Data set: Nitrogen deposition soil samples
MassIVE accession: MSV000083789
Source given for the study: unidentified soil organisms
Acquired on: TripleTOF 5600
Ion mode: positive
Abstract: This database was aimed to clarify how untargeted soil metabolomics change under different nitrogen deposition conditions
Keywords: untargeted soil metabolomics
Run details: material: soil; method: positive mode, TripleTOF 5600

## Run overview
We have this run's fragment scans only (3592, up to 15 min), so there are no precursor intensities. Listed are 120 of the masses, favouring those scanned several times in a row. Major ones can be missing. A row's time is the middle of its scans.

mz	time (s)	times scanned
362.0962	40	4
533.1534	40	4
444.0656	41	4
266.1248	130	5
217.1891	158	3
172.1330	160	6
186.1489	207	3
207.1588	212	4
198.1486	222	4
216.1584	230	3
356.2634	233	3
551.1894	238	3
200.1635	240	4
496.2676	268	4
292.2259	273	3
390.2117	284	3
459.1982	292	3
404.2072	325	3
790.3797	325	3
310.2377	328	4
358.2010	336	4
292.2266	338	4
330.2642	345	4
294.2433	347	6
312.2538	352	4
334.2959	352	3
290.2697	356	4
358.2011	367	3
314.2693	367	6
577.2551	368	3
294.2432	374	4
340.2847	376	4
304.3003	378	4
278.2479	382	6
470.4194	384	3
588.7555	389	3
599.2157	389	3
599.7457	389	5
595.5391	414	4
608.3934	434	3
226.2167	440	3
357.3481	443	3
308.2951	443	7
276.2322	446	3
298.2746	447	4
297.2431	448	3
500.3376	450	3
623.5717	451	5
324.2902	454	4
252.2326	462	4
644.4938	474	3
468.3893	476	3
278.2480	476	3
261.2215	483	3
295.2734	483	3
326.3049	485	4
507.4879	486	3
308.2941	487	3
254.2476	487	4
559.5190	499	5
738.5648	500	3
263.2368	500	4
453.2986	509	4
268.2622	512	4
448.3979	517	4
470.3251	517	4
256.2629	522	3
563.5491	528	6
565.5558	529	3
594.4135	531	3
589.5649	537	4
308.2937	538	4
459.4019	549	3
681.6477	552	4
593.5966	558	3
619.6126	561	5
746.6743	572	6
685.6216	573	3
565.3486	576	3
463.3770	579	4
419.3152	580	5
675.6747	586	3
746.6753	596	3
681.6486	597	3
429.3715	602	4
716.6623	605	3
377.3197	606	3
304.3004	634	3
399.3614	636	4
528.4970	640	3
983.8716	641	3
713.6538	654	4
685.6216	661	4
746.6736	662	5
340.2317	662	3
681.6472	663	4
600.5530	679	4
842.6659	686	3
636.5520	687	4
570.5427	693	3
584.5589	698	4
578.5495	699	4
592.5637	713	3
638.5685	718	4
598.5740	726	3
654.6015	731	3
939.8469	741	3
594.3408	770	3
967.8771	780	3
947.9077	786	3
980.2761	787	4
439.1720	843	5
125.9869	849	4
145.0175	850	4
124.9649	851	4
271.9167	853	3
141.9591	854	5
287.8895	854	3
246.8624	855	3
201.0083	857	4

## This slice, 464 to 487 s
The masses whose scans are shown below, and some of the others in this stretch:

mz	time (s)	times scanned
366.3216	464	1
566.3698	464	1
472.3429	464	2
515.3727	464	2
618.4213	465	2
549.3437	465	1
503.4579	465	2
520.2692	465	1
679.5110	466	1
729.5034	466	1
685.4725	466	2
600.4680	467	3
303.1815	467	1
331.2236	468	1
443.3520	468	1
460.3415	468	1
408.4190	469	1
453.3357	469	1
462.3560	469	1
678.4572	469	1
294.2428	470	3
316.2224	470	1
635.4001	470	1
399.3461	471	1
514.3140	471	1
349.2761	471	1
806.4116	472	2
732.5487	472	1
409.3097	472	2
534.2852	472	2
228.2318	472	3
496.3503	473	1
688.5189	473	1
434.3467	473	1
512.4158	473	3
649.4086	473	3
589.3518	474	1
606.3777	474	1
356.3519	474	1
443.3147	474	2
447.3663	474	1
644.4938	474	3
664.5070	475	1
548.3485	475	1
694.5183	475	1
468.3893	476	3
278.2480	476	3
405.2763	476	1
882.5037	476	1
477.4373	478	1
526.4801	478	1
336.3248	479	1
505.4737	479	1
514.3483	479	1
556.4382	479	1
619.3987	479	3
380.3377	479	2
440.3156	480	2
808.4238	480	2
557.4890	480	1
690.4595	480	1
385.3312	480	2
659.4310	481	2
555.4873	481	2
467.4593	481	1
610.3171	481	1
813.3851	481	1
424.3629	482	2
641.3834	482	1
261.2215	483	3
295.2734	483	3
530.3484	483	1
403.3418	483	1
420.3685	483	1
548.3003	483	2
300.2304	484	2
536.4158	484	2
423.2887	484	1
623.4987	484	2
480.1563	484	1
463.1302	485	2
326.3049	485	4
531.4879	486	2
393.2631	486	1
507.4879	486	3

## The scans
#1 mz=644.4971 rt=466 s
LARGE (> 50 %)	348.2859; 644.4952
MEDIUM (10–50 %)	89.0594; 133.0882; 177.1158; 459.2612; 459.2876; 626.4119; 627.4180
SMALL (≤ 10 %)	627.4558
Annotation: Best ion formula, uncertain: C32H70NO11+. This scan alone may not settle the call.
Annotated peaks:
89.0594: C4H9O2+
644.4952: C32H70NO11+ precursor

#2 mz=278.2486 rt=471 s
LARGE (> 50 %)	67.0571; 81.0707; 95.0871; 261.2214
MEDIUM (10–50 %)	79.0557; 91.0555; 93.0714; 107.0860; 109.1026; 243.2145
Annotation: Composition C18H32NO+; not identified further.
Annotated peaks:
79.0557: C6H7+
81.0707: C6H9+
91.0555: C7H7+
93.0714: C7H9+
107.0860: C8H11+
109.1026: C8H13+
261.2214: C18H29O+ loss of NH3

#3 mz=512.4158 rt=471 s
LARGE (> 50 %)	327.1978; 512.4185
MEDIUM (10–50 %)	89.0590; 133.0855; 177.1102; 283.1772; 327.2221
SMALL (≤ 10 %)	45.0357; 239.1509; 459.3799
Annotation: Composition C26H58NO8+; not identified further. This scan alone may not settle the call.

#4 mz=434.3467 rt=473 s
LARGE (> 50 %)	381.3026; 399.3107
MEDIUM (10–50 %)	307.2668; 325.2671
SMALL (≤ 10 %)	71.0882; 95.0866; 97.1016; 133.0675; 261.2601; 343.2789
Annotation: Likely the lipid MG 20:1;O2 (C23H44O6, [M+NH4]+).
Annotated peaks:
95.0866: C7H11+
97.1016: C7H13+
381.3026: C23H41O4+ loss of 2 H2O + NH3
399.3107: C23H43O5+ loss of H2O + NH3

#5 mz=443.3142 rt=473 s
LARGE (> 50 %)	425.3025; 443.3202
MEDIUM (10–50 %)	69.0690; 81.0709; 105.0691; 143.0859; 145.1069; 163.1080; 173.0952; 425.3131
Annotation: Best ion formula, uncertain: C28H43O4+.
Annotated peaks:
69.0690: C5H9+
81.0709: C6H9+
105.0691: C8H9+
143.0859: C11H11+
173.0952: C12H13O+
425.3025: C28H41O3+ loss of H2O
443.3202: C28H43O4+ precursor

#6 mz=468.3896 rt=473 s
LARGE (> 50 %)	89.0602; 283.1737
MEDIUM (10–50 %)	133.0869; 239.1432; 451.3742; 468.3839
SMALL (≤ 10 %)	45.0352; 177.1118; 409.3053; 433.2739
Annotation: Ion C24H54NO7+, likely [M+NH4]+ of C24H50O7; structure open. Class: Organooxygen compounds.
Structure candidates for C24H50O7 [M+NH4]+, most likely first:
Hexaethylene glycol monododecyl ether, CCCCCCCCCCCCOCCOCCOCCOCCOCCOCCO: 0.14
CCCCCCCCCCC(C)OCCOCCOCCOCCOCCOCCO (in silico): 0.10
CC(C)CC(C)CC(CC(C)C)OCCOCCOCCOCCOCCOCCO: 0.05
other: 0.71
Annotated peaks:
283.1737: C12H27O7+

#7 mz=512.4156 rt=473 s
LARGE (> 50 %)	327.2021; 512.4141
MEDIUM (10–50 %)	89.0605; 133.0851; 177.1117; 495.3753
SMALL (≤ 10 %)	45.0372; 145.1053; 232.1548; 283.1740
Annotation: Ion C26H58NO8+, likely [M+NH4]+ of C26H54O8; structure open. Class: Organooxygen compounds.
Structure candidates for C26H54O8 [M+NH4]+, most likely first:
Dodecylheptaglycol, CCCCCCCCCCCCOCCOCCOCCOCCOCCOCCOCCO: 0.18
CCCCCCCCCCC(C)OCCOCCOCCOCCOCCOCCOCCO (in silico): 0.07
CCCCCCCC(CCCC)OCCOCCOCCOCCOCCOCCOCCO: 0.06
other: 0.69
Annotated peaks:
89.0605: C4H9O2+
133.0851: C6H13O3+
177.1117: C8H17O4+
283.1740: C12H27O7+
327.2021: C14H31O8+
512.4141: C26H58NO8+ precursor

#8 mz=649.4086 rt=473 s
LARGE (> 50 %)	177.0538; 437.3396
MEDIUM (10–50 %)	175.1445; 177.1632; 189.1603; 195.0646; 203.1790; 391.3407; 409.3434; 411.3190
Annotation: Tentatively Eucalyptolic acid, COc1cc(C=CC(=O)OC2C(O)CC3(C)C(CCC4(C)C3CC=C3C5CC(C)(C)CCC5(C(=O)O)CCC34C)C2(C)C)ccc1O or a related isomer (C40H56O7, [M+H]+). Class: Prenol lipids.
Annotated peaks:
177.0538: C10H9O3+
177.1632: C13H21+
195.0646: C10H11O4+
203.1790: C15H23+
391.3407: C22H47O5+
409.3434: C29H45O+
437.3396: C30H45O2+

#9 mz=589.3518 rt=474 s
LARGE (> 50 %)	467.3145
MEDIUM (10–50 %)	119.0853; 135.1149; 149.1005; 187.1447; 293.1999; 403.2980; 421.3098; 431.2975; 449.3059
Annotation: Best ion formula, uncertain: C37H49O6+.
Annotated peaks:
119.0853: C9H11+
403.2980: C29H39O+
421.3098: C29H41O2+
431.2975: C30H39O2+
449.3059: C30H41O3+
467.3145: C30H43O4+

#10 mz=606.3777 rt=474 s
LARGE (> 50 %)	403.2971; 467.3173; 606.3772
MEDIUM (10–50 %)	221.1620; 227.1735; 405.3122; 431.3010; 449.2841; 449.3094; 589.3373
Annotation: Best ion formula, uncertain: C37H52NO6+. This ion alone may not settle the call.
Annotated peaks:
403.2971: C29H39O+
405.3122: C29H41O+
449.3094: C30H41O3+
467.3173: C30H43O4+
606.3772: C37H52NO6+ precursor

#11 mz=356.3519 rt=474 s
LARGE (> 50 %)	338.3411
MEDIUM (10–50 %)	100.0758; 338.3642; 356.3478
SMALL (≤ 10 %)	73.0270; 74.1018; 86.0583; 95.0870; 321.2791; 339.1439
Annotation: Composition C22H46NO2+; not identified further.
Annotated peaks:
95.0870: C7H11+
100.0758: C5H10NO+
338.3411: C22H44NO+ loss of H2O

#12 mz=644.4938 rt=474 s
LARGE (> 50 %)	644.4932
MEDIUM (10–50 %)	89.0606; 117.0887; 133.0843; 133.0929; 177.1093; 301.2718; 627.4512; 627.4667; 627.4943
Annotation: Tentatively CCCCCCCCCCCCOCCOCCOCCOCCOCCOCCOCCOCCOCCOCCO or a related isomer (C32H66O11, [M+NH4]+).

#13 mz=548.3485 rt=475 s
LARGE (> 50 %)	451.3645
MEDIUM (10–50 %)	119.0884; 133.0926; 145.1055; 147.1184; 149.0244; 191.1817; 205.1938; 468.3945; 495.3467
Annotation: Mass differences fit SO3 to 468.3945. No formula scored well. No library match.

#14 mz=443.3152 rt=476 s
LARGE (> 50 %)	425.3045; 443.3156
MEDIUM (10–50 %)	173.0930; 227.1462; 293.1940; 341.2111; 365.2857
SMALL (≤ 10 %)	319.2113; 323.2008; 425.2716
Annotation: Best ion formula, uncertain: C28H43O4+.
Annotated peaks:
341.2111: C22H29O3+
365.2857: C26H37O+ loss of C2H6O3
425.3045: C28H41O3+ loss of H2O
443.3156: C28H43O4+ precursor

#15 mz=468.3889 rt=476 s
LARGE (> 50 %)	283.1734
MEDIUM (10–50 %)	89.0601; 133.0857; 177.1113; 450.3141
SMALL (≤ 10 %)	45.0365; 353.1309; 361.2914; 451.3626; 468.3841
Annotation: Ion C24H54NO7+, likely [M+NH4]+ of C24H50O7; structure open. Class: Organooxygen compounds.
Structure candidates for C24H50O7 [M+NH4]+, most likely first:
Hexaethylene glycol monododecyl ether, CCCCCCCCCCCCOCCOCCOCCOCCOCCOCCO: 0.14
CCCCCCCCCCC(C)OCCOCCOCCOCCOCCOCCO (in silico): 0.10
CC(C)CC(C)CC(CC(C)C)OCCOCCOCCOCCOCCOCCO: 0.05
other: 0.71
Annotated peaks:
283.1734: C12H27O7+
451.3626: C24H51O7+ loss of NH3
468.3841: C24H54NO7+ precursor

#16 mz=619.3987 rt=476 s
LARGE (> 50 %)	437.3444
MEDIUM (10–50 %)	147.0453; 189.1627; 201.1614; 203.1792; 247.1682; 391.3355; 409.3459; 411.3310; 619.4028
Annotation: Tentatively 3-O-cis-Coumaroylmaslinic acid, CC1(C)CCC2(C(=O)O)CCC3(C)C(=CCC4C5(C)CC(O)C(OC(=O)C=Cc6ccc(O)cc6)C(C)(C)C5CCC43C)C2C1 or a related isomer (C39H54O6, [M+H]+).
Structure candidates for C39H54O6 [M+H]+, most likely first:
3-O-cis-Coumaroylmaslinic acid, CC1(C)CCC2(C(=O)O)CCC3(C)C(=CCC4C5(C)CC(O)C(OC(=O)C=Cc6ccc(O)cc6)C(C)(C)C5CCC43C)C2C1: 0.16
CC1CCC2(C(=O)O)CCC3(C)C(=CCC4C5(C)CC(O)C(OC(=O)C=Cc6ccc(O)cc6)C(C)(C)C5CCC43C)C2C1C: 0.09
other: 0.75
Annotated peaks:
147.0453: C9H7O2+
189.1627: C14H21+
203.1792: C15H23+
247.1682: C16H23O2+
391.3355: C29H43+
409.3459: C29H45O+
437.3444: C30H45O2+
619.4028: C39H55O6+ precursor

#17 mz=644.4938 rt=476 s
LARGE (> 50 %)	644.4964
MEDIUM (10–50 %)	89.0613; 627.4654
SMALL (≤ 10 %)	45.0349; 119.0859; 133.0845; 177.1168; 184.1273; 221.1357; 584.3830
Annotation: [M+NH4]+ of C32H66O11; probably CCCCCCCCCCCCOCCOCCOCCOCCOCCOCCOCCOCCOCCOCCO or a near isomer.
Annotated peaks:
45.0349: C2H5O+
89.0613: C4H9O2+
119.0859: C9H11+
133.0845: C6H13O3+
627.4654: C32H67O11+ loss of NH3
644.4964: C32H70NO11+ precursor

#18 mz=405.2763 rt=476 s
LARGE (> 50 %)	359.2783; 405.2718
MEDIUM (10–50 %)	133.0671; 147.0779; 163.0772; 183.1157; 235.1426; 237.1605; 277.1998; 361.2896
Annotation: Mass differences fit CO2 to 361.2896. No formula scored well. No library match.

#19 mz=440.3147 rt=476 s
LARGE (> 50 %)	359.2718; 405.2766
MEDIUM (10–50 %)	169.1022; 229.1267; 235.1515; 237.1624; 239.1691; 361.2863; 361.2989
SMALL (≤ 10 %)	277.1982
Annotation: Best ion formula, uncertain: C28H42NO3+.
Annotated peaks:
169.1022: C13H13+
237.1624: C18H21+
359.2718: C27H35+
361.2863: C27H37+ loss of CH5NO3
405.2766: C28H37O2+ loss of H2O + NH3

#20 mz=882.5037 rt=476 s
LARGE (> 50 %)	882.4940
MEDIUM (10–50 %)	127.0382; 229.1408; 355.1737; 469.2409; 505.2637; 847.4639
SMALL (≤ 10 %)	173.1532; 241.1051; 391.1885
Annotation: Mass differences fit H2O + NH3 to 847.4639. No formula scored well. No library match.

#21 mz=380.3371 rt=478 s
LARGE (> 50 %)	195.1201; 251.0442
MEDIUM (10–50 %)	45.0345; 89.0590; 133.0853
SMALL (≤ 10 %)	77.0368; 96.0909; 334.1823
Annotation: Composition C20H46NO5+; not identified further. This scan alone may not settle the call. Much of the strong signal is not assigned to this ion.

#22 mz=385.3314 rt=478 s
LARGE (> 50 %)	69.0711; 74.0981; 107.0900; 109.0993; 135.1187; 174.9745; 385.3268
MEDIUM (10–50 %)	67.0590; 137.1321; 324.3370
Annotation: Low-mass fragments fit 69.0711 C5H9+. No formula scored well. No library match.

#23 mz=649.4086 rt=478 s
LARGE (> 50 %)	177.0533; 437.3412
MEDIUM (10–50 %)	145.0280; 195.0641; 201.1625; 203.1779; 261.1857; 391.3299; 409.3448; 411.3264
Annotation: Tentatively Eucalyptolic acid, COc1cc(C=CC(=O)OC2C(O)CC3(C)C(CCC4(C)C3CC=C3C5CC(C)(C)CCC5(C(=O)O)CCC34C)C2(C)C)ccc1O or a related isomer (C40H56O7, [M+H]+). Class: Prenol lipids.
Annotated peaks:
145.0280: C9H5O2+
177.0533: C10H9O3+
195.0641: C10H11O4+
201.1625: C15H21+
203.1779: C15H23+
261.1857: C17H25O2+
409.3448: C29H45O+
411.3264: C28H43O2+
437.3412: C30H45O2+

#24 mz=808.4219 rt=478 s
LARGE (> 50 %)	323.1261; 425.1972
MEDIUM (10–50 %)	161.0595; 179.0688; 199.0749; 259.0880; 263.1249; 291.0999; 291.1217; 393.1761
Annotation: Ion C45H62NO12+, likely [M+NH4]+ of C45H58O12; structure open.
Structure candidates for C45H58O12 [M+NH4]+, most likely first:
COc1cc(C(Oc2ccc(C=CCOC(=O)CC(C)C)cc2OC)C(COC(=O)CC(C)C)Oc2ccc(C=CCOC(=O)CC(C)C)cc2OC)ccc1O (in silico): 0.19
other: 0.81
Annotated peaks:
161.0595: C10H9O2+
179.0688: C10H11O3+
199.0749: C13H11O2+
291.0999: C19H15O3+
291.1217: C16H19O5+
323.1261: C20H19O4+
393.1761: C17H29O10+
425.1972: C25H29O6+

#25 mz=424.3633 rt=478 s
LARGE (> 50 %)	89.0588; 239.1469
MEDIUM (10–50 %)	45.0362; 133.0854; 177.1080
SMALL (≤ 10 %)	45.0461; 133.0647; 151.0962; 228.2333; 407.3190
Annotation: [M+NH4]+ of C22H46O6; probably Laureth-5, CCCCCCCCCCCCOCCOCCOCCOCCOCCO or a near isomer. Class: Organooxygen compounds.
Structure candidates for C22H46O6 [M+NH4]+, most likely first:
Laureth-5, CCCCCCCCCCCCOCCOCCOCCOCCOCCO: 0.48
CCCCCCCCCCC(C)OCCOCCOCCOCCOCCO: 0.17
CCCCCCCCCC(CC)OCCOCCOCCOCCOCCO: 0.09
CCCCCCCC(CCCC)OCCOCCOCCOCCOCCO: 0.04
other: 0.22
Annotated peaks:
151.0962: C6H15O4+
239.1469: C10H23O6+

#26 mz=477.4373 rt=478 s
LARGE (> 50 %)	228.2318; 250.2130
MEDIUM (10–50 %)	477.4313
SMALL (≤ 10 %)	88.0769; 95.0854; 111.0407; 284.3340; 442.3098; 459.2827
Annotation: [2M+Na]+ of C14H29NO; probably Tetradecanamide, CCCCCCCCCCCCCC(N)=O or a near isomer. Class: Fatty Acyls. This ion alone may not settle the call.
Annotated peaks:
111.0407: C4H8NaO2+
228.2318: C14H30NO+
250.2130: C14H29NNaO+

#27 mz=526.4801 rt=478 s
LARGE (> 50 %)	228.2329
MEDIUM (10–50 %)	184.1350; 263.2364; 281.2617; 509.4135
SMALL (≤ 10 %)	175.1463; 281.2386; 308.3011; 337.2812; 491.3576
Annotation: Best ion formula, uncertain: C32H64NO4+. This scan alone may not settle the call.
Annotated peaks:
184.1350: C10H18NO2+
228.2329: C14H30NO+
263.2364: C18H31O+

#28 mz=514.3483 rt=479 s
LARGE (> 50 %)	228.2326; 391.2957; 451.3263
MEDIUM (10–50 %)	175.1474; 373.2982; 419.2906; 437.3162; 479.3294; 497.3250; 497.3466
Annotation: Best ion formula, uncertain: C24H53NO8P+. This ion alone may not settle the call.
Annotated peaks:
175.1474: C13H19+
228.2326: C14H30NO+
373.2982: C21H41O5+
391.2957: C21H44O4P+
419.2906: C22H44O5P+
497.3250: C24H50O8P+ loss of NH3

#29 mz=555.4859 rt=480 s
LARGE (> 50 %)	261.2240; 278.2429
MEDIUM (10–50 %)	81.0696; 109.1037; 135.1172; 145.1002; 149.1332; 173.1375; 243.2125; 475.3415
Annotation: Best ion formula, uncertain: C36H63N2O2+.
Annotated peaks:
81.0696: C6H9+
135.1172: C10H15+
145.1002: C11H13+
149.1332: C11H17+
243.2125: C18H27+

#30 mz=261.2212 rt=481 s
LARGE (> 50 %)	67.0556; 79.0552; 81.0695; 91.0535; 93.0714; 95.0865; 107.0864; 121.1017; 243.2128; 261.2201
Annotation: Composition C18H29O+; not identified further.
Annotated peaks:
67.0556: C5H7+
79.0552: C6H7+
81.0695: C6H9+
91.0535: C7H7+
93.0714: C7H9+
95.0865: C7H11+
107.0864: C8H11+
121.1017: C9H13+
243.2128: C18H27+ loss of H2O
261.2201: C18H29O+ precursor

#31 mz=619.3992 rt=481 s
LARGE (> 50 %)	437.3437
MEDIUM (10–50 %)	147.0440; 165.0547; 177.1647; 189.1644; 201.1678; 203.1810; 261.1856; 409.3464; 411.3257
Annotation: Tentatively 3-O-cis-Coumaroylmaslinic acid, CC1(C)CCC2(C(=O)O)CCC3(C)C(=CCC4C5(C)CC(O)C(OC(=O)C=Cc6ccc(O)cc6)C(C)(C)C5CCC43C)C2C1 or a related isomer (C39H54O6, [M+H]+).
Structure candidates for C39H54O6 [M+H]+, most likely first:
3-O-cis-Coumaroylmaslinic acid, CC1(C)CCC2(C(=O)O)CCC3(C)C(=CCC4C5(C)CC(O)C(OC(=O)C=Cc6ccc(O)cc6)C(C)(C)C5CCC43C)C2C1: 0.17
CC1CCC2(C(=O)O)CCC3(C)C(=CCC4C5(C)CC(O)C(OC(=O)C=Cc6ccc(O)cc6)C(C)(C)C5CCC43C)C2C1C: 0.09
other: 0.74
Annotated peaks:
147.0440: C9H7O2+
165.0547: C9H9O3+
177.1647: C13H21+
189.1644: C14H21+
203.1810: C15H23+
261.1856: C17H25O2+
409.3464: C29H45O+
411.3257: C28H43O2+
437.3437: C30H45O2+

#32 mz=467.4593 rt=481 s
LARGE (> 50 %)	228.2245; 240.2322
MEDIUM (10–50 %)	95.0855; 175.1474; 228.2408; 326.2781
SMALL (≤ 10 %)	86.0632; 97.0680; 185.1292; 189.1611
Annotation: Low-mass fragments fit 95.0855 C7H11+. No formula scored well. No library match.

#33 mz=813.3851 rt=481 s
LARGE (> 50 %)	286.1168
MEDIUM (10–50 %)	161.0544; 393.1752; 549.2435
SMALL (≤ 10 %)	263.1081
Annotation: Comes out with scan 24, and together they fit one molecule, C45H58O12, as [M+NH4]+ there and [M+Na]+ here. That would make the ion C45H58NaO12+.

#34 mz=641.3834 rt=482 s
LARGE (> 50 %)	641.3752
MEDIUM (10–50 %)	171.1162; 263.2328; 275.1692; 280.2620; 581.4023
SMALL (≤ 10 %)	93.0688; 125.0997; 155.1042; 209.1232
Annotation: Appears at about the same time as scan 16, and the two masses fit one molecule, C39H54O6, as [M+H]+ there and [M+Na]+ here. Tentatively 3-O-cis-Coumaroylmaslinic acid, CC1(C)CCC2(C(=O)O)CCC3(C)C(=CCC4C5(C)CC(O)C(OC(=O)C=Cc6ccc(O)cc6)C(C)(C)C5CCC43C)C2C1 or a related isomer (C39H54O6, [M+Na]+). This ion alone may not settle the call.
Annotated peaks:
155.1042: C7H16NaO2+
171.1162: C13H15+
263.2328: C16H32NaO+
641.3752: C39H54NaO6+ precursor

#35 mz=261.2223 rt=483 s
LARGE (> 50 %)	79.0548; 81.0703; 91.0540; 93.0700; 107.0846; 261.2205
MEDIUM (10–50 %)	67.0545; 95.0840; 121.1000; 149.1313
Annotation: Composition C18H29O+; not identified further.
Annotated peaks:
67.0545: C5H7+
79.0548: C6H7+
81.0703: C6H9+
91.0540: C7H7+
93.0700: C7H9+
107.0846: C8H11+
121.1000: C9H13+
149.1313: C11H17+
261.2205: C18H29O+ precursor

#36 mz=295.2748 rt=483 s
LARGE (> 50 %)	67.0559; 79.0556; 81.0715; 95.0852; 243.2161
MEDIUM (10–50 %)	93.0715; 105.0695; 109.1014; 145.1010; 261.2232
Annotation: Composition C18H35N2O+; not identified further. This ion alone may not settle the call.
Annotated peaks:
79.0556: C6H7+
95.0852: C7H11+
105.0695: C8H9+
109.1014: C8H13+
145.1010: C11H13+

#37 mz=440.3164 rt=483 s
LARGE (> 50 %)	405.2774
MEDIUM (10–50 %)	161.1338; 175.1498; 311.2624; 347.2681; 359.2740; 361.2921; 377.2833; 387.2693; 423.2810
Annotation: Best ion formula, uncertain: C28H42NO3+.
Annotated peaks:
161.1338: C12H17+
175.1498: C13H19+
359.2740: C27H35+
361.2921: C27H37+ loss of CH5NO3
377.2833: C27H37O+ loss of CH5NO2
387.2693: C28H35O+ loss of 2 H2O + NH3
405.2774: C28H37O2+ loss of H2O + NH3

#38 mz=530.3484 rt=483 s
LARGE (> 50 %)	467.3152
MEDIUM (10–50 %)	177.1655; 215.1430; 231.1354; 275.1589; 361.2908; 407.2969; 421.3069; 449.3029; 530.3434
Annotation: Best ion formula, uncertain: C31H48NO6+.
Annotated peaks:
177.1655: C13H21+
215.1430: C15H19O+
361.2908: C27H37+
407.2969: C28H39O2+
421.3069: C29H41O2+
449.3029: C30H41O3+
467.3152: C30H43O4+ loss of CH5NO2
530.3434: C31H48NO6+ precursor

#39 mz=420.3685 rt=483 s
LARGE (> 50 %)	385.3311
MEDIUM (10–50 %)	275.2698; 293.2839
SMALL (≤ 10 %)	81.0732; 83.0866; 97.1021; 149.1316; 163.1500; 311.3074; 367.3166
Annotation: Tentatively the lipid MG 20:0;O (C23H46O5, [M+NH4]+).
Annotated peaks:
83.0866: C6H11+
97.1021: C7H13+
149.1316: C11H17+
293.2839: C20H37O+
385.3311: C23H45O4+ loss of H2O + NH3

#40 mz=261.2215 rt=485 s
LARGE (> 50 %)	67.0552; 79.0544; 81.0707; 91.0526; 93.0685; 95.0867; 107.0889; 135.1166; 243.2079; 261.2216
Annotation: Composition C18H29O+; not identified further.
Annotated peaks:
67.0552: C5H7+
79.0544: C6H7+
81.0707: C6H9+
93.0685: C7H9+
95.0867: C7H11+
135.1166: C10H15+
261.2216: C18H29O+ precursor

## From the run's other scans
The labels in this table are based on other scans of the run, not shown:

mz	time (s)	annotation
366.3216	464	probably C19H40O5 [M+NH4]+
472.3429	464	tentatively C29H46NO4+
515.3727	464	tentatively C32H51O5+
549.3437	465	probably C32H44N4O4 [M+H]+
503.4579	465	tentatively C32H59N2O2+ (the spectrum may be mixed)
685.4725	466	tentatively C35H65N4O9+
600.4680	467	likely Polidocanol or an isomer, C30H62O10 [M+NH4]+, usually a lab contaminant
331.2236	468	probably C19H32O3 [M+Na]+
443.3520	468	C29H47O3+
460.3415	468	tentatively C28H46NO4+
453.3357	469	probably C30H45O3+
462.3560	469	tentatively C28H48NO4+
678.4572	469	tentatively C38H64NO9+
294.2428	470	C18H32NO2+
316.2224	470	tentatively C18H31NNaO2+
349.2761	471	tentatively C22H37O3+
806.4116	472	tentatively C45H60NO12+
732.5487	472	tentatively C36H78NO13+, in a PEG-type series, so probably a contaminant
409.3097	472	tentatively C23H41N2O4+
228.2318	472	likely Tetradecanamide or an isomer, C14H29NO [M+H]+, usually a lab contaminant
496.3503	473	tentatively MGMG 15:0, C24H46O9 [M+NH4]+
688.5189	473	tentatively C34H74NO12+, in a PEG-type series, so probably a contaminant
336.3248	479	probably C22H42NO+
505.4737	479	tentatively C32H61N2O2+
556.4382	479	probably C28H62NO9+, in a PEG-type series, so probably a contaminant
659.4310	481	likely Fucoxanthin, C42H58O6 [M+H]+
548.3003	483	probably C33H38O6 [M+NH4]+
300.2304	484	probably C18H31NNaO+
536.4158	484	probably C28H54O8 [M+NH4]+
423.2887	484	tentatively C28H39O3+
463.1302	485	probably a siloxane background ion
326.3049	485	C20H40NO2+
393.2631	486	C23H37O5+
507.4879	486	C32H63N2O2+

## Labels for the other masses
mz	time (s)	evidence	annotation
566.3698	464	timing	probably [M+NH4]+ of the molecule that gives 549.3437 (C32H44N4O4)
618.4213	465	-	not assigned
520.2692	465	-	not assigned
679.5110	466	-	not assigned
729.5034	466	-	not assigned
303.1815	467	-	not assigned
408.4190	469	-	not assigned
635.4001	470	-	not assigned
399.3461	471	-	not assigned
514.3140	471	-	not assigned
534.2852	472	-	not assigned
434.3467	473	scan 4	likely MG 20:1;O2, C23H44O6 [M+NH4]+
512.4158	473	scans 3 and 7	probably C26H54O8 [M+NH4]+, in a PEG-type series, so probably a contaminant
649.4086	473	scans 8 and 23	tentatively Eucalyptolic acid or an isomer, C40H56O7 [M+H]+
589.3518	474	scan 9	tentatively C37H49O6+
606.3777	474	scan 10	tentatively C37H52NO6+
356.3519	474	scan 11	C22H46NO2+
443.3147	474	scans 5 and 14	tentatively C28H43O4+
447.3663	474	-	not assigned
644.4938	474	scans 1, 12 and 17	likely CCCCCCCCCCCCOCCOCCOCCOCCOCCOCCOCCOCCOCCOCCO or an isomer, C32H66O11 [M+NH4]+, usually a lab contaminant
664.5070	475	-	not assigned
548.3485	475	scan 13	not assigned
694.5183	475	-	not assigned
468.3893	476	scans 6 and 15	probably C24H50O7 [M+NH4]+, in a PEG-type series, so probably a contaminant
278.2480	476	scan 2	C18H32NO+
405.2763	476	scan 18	not assigned
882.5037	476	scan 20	not assigned
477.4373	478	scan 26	likely Tetradecanamide or an isomer, C14H29NO [2M+Na]+, usually a lab contaminant
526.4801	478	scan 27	tentatively C32H64NO4+
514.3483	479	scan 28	tentatively C24H53NO8P+
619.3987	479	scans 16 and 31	tentatively 3-O-cis-Coumaroylmaslinic acid or an isomer, C39H54O6 [M+H]+
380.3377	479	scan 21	probably C20H46NO5+ (the spectrum may be mixed), in a PEG-type series, so probably a contaminant
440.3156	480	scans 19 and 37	tentatively C28H42NO3+
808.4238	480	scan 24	probably C45H58O12 [M+NH4]+
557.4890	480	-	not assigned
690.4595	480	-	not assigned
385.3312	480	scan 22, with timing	probably [M+H-H2O]+ of the molecule that gives 420.3685 (tentatively MG 20:0;O)
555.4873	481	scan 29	tentatively C36H63N2O2+
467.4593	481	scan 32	not assigned
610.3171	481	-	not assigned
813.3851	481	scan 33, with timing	probably [M+Na]+ of the molecule that gives 808.4238 (C45H58O12)
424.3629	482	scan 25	likely Laureth-5 or an isomer, C22H46O6 [M+NH4]+, usually a lab contaminant
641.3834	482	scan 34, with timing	probably [M+Na]+ of the molecule that gives 619.3987 (tentatively 3-O-cis-Coumaroylmaslinic acid or an isomer)
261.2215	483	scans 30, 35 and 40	C18H29O+
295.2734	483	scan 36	probably C18H35N2O+
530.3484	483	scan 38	tentatively C31H48NO6+
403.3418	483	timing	probably [M+H]+ of the molecule that gives 420.3685 (tentatively MG 20:0;O)
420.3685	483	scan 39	tentatively MG 20:0;O, C23H46O5 [M+NH4]+
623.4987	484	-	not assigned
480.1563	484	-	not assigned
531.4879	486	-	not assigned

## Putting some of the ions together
- At 465 s, 2 masses probably come from one molecule, C32H44N4O4: 549.3437 [M+H]+ and 566.3698 [M+NH4]+.
- At 479 s, 2 masses probably come from one molecule, tentatively 3-O-cis-Coumaroylmaslinic acid or an isomer (C39H54O6): 619.3987 [M+H]+ and 641.3834 [M+Na]+.
- At 480 s, 2 masses probably come from one molecule, C45H58O12: 808.4238 [M+NH4]+ and 813.3851 [M+Na]+.
- At 483 s, 3 masses probably come from one molecule, tentatively MG 20:0;O (C23H46O5): 420.3685 [M+NH4]+, 403.3418 [M+H]+ and 385.3312 [M+H-H2O]+.